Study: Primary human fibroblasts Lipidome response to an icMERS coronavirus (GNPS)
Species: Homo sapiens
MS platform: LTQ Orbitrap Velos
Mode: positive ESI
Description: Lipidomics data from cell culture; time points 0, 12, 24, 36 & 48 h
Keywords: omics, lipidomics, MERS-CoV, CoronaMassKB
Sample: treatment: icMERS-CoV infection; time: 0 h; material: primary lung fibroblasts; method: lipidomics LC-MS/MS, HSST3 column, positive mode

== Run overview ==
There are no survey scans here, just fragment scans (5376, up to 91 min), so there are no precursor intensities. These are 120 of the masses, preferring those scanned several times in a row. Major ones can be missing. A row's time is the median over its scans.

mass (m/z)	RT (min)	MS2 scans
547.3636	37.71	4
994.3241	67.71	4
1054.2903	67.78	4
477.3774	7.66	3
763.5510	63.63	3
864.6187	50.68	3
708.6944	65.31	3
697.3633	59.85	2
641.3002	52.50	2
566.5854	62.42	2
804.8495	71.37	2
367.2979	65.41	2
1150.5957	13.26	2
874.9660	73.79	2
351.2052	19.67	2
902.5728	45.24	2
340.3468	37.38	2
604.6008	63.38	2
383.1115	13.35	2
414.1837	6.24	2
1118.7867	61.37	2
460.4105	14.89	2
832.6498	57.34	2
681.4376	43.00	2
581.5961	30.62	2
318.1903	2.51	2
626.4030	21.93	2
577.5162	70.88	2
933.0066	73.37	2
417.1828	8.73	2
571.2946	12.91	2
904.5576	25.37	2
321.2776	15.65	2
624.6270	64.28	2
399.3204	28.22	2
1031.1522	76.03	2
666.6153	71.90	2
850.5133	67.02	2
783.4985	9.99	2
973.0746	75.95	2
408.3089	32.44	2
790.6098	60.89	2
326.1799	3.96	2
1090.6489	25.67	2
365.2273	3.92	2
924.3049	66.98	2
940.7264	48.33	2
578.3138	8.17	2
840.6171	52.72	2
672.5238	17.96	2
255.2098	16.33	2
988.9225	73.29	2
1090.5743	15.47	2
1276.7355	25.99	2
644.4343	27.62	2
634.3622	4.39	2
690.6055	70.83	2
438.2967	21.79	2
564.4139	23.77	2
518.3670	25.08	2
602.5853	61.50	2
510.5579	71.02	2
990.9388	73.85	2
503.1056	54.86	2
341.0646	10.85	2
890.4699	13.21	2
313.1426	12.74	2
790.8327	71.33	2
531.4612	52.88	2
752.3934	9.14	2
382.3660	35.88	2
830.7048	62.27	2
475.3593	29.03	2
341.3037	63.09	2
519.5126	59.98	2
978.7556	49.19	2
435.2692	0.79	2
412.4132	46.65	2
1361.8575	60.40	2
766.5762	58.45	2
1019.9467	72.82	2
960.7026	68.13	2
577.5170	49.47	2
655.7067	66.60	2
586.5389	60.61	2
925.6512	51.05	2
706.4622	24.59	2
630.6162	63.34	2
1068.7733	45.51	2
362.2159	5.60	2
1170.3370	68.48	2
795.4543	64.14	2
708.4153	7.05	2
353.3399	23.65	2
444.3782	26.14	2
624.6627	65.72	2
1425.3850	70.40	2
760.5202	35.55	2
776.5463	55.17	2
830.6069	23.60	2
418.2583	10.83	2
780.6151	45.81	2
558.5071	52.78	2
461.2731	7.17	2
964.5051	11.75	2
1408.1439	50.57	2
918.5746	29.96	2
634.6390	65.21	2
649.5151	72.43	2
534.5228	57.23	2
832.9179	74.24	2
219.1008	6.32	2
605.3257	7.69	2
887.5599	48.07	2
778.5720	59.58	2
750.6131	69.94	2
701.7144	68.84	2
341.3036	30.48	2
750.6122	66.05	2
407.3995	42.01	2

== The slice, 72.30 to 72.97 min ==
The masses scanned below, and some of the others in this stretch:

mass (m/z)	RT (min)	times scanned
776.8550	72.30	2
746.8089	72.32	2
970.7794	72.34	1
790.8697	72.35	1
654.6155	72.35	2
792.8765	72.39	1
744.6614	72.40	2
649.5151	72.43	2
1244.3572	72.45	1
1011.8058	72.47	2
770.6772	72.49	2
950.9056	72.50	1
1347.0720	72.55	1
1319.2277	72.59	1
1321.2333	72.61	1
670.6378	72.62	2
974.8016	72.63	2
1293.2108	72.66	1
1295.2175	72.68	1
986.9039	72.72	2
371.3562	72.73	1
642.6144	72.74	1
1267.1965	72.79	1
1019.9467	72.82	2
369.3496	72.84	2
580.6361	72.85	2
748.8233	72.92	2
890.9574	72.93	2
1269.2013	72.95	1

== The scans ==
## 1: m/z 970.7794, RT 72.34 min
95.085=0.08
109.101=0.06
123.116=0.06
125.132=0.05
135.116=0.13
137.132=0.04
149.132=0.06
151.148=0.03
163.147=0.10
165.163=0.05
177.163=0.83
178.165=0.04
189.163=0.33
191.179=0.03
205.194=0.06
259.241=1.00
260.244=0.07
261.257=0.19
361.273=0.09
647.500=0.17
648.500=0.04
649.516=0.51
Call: Level 3: TG 60:11 | C63H100O6 | [M+NH4]+.
Peaks:
- m/z 649.516 C43H69O4+
- m/z 647.500 C43H67O4+
- m/z 361.273 C23H37O3+
- m/z 261.257 C19H33+
- m/z 259.241 C19H31+
- m/z 205.194 C15H25+
- m/z 189.163 C14H21+
- m/z 177.163 C13H21+
- m/z 165.163 C12H21+
- m/z 163.147 C12H19+
- m/z 149.132 C11H17+
- m/z 135.116 C10H15+
- m/z 125.132 C9H17+
- m/z 123.116 C9H15+
- m/z 109.101 C8H13+
- m/z 95.085 C7H11+

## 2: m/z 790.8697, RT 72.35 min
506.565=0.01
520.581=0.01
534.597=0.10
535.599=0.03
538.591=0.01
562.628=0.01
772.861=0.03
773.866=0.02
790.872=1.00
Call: Tentatively N,N-dioctadecyloctadecan-1-amine oxide, CCCCCCCCCCCCCCCCCC[N+]([O-])(CCCCCCCCCCCCCCCCCC)CCCCCCCCCCCCCCCCCC or a related isomer (C54H111NO, [M+H]+).
Peaks:
- m/z 790.872 C54H112NO+ precursor
- m/z 772.861 C54H110N+
- m/z 562.628 C39H80N+
- m/z 538.591 C36H76NO+
- m/z 534.597 C37H76N+
- m/z 520.581 C36H74N+
- m/z 506.565 C35H72N+

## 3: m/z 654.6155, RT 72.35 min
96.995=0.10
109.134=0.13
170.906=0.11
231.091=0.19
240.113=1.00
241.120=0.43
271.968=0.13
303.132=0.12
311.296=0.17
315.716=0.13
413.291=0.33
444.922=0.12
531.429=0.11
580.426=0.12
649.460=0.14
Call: Ion formula probably C44H80NO2+. This scan alone may not settle the call.

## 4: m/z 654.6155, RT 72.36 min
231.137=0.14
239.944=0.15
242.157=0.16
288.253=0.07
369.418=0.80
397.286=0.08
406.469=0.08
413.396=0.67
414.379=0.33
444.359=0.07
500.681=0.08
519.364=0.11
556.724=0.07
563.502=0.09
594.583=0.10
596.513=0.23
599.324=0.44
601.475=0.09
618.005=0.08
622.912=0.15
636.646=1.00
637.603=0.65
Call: Ion formula probably C44H80NO2+. This scan alone may not settle the call.

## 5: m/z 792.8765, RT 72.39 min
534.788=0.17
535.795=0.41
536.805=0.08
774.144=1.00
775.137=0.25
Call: Ion formula probably C54H112NO+. What was isolated is the M+2 isotope of that ion.

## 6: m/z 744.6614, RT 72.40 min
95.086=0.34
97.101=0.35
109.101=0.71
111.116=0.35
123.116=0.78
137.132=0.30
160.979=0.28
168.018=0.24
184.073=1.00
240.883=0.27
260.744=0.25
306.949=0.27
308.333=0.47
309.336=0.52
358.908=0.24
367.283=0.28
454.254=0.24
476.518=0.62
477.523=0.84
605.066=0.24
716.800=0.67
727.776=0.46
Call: Small ions: 137.132 C10H17+, 123.116 C9H15+, 111.116 C8H15+, 109.101 C8H13+, 97.101 C7H13+, 95.086 C7H11+. No formula scored well. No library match.

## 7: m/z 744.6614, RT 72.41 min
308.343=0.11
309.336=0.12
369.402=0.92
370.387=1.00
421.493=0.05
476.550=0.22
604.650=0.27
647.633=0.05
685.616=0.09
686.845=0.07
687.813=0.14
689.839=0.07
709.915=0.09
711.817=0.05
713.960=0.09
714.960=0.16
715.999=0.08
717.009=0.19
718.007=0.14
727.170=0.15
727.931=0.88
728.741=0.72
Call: Ion formula probably C51H86NO2+. This scan alone may not settle the call.

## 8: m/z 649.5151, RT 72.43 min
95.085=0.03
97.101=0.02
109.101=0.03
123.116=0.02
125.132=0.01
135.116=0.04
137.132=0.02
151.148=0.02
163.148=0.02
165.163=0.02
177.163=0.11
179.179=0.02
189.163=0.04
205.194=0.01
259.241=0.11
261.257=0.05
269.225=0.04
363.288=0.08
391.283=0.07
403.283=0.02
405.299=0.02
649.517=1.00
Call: Small ions: 165.163 C12H21+, 163.148 C12H19+, 151.148 C11H19+, 137.132 C10H17+, 135.116 C10H15+, 125.132 C9H17+, 123.116 C9H15+, 109.101 C8H13+, 97.101 C7H13+, 95.085 C7H11+. Tentative formulas, best first: C43H69O4+ 0.34. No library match.

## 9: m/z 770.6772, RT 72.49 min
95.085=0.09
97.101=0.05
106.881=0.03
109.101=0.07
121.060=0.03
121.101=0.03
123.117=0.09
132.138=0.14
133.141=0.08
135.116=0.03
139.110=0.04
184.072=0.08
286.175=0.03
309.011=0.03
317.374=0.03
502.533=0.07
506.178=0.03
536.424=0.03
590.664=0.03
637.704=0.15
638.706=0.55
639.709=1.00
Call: Small ions: 132.138 C7H18NO+, 123.117 C9H15+, 109.101 C8H13+, 95.085 C7H11+. No formula scored well. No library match.

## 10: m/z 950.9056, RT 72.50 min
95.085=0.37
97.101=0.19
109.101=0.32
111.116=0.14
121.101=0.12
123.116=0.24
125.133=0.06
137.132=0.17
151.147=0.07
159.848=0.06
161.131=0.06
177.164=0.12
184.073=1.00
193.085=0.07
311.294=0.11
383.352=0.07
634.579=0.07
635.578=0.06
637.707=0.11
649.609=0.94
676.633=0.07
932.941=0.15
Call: Small ions: 137.132 C10H17+, 125.133 C9H17+, 123.116 C9H15+, 121.101 C9H13+, 109.101 C8H13+, 97.101 C7H13+, 95.085 C7H11+. No formula scored well. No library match.

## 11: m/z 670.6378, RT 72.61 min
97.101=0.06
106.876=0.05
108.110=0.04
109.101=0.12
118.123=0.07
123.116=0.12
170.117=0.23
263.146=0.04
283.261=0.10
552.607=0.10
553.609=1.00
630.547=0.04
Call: Reads as inorganic or metal-containing ion. This scan alone may not settle the call.

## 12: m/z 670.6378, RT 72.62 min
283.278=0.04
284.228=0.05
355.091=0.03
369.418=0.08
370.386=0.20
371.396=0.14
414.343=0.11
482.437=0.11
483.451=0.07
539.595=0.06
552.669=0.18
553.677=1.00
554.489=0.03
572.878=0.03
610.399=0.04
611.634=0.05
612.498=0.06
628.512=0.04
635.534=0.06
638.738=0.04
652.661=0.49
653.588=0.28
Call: Reads as inorganic or metal-containing ion. This scan alone may not settle the call.

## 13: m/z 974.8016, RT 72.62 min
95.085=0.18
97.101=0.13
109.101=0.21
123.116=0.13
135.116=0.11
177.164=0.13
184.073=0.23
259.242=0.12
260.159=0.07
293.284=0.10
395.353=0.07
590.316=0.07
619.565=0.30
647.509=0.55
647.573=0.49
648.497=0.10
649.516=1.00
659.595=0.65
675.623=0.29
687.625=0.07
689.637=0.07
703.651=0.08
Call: Small ions: 123.116 C9H15+, 109.101 C8H13+, 97.101 C7H13+, 95.085 C7H11+. No formula scored well. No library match.

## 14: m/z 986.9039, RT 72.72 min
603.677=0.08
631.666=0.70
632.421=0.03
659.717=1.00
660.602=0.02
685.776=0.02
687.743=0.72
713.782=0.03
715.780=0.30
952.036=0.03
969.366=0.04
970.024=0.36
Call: Composition C63H120NO6+; not identified further. This scan alone may not settle the call.

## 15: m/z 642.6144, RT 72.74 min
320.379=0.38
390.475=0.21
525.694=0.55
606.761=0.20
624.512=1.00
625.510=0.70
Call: Ion formula probably C43H80NO2+. This scan alone may not settle the call.

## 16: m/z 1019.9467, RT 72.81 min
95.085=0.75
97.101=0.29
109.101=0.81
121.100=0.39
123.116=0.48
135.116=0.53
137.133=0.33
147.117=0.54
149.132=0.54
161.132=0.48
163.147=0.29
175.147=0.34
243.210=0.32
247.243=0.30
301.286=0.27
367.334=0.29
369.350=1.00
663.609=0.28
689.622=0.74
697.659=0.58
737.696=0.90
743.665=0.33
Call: Small ions: 163.147 C12H19+, 161.132 C12H17+, 149.132 C11H17+, 147.117 C11H15+, 137.133 C10H17+, 135.116 C10H15+, 123.116 C9H15+, 121.100 C9H13+, 109.101 C8H13+, 97.101 C7H13+, 95.085 C7H11+. No formula scored well. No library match.

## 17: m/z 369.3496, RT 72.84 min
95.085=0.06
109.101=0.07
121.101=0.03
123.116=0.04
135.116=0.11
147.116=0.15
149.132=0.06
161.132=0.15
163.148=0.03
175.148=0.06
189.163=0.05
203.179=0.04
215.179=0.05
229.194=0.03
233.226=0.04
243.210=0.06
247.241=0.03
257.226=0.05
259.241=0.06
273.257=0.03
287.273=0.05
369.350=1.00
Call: Composition C27H45+; not identified further. Likely class: Steroids and steroid derivatives.
Peaks:
- m/z 369.350 C27H45+ precursor
- m/z 287.273 C21H35+
- m/z 273.257 C20H33+
- m/z 259.241 C19H31+
- m/z 257.226 C19H29+
- m/z 247.241 C18H31+
- m/z 243.210 C18H27+
- m/z 233.226 C17H29+
- m/z 229.194 C17H25+
- m/z 215.179 C16H23+
- m/z 203.179 C15H23+
- m/z 189.163 C14H21+
- m/z 175.148 C13H19+
- m/z 163.148 C12H19+
- m/z 161.132 C12H17+
- m/z 149.132 C11H17+
- m/z 147.116 C11H15+
- m/z 135.116 C10H15+
- m/z 123.116 C9H15+
- m/z 121.101 C9H13+
- m/z 109.101 C8H13+
- m/z 95.085 C7H11+

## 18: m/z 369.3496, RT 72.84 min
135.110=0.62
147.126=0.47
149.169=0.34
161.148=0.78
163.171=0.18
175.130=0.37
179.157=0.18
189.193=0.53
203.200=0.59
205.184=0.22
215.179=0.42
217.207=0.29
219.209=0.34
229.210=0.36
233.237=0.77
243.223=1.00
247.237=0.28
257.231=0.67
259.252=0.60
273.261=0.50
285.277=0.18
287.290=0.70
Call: Composition C27H45+; not identified further. This scan alone may not settle the call. Some main peaks are unassigned, so the spectrum may be mixed.

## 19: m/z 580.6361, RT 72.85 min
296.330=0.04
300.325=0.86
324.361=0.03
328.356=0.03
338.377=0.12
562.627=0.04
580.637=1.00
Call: C39H82NO+; most likely C39H81NO as [M+H]+. No structure assigned.
Peaks:
- m/z 580.637 C39H82NO+ precursor
- m/z 562.627 C39H80N+
- m/z 338.377 C23H48N+
- m/z 300.325 C19H42NO+
- m/z 296.330 C20H42N+

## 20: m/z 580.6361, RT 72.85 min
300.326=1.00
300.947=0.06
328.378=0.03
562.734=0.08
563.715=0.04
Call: Ion formula probably C39H82NO+.
Peaks:
- m/z 300.326 C19H42NO+

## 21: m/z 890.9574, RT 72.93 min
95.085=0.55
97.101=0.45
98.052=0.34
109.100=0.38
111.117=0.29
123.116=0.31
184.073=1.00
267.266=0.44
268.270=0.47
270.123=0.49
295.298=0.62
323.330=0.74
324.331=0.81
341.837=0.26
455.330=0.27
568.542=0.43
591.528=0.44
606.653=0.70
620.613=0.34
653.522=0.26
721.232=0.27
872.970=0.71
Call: Small ions: 123.116 C9H15+, 111.117 C8H15+, 109.100 C8H13+, 97.101 C7H13+, 95.085 C7H11+. No formula scored well. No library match.

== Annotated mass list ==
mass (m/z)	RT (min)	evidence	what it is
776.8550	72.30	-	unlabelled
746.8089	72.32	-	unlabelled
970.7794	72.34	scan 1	TG 60:11, C63H100O6 [M+NH4]+
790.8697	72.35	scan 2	tentatively N,N-dioctadecyloctadecan-1-amine oxide or an isomer, C54H111NO [M+H]+, usually a lab contaminant
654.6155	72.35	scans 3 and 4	tentatively C44H80NO2+
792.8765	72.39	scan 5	perhaps an isotope peak of C54H112NO+
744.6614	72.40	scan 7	tentatively C51H86NO2+
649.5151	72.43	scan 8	unlabelled
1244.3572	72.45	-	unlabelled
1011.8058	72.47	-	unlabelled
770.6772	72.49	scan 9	unlabelled
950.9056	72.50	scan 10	unlabelled
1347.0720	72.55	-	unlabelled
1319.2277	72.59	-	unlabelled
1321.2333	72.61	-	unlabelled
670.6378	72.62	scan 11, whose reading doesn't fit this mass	unlabelled
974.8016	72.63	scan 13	unlabelled
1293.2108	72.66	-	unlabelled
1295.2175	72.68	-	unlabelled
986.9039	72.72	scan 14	probably C63H120NO6+
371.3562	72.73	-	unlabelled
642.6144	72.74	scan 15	tentatively C43H80NO2+
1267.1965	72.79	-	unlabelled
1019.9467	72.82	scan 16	unlabelled
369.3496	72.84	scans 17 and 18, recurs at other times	C27H45+ (perhaps background, or a peak's tail)
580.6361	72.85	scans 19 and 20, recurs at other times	probably C39H81NO [M+H]+ (perhaps background, or a peak's tail)
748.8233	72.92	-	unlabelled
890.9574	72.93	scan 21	unlabelled
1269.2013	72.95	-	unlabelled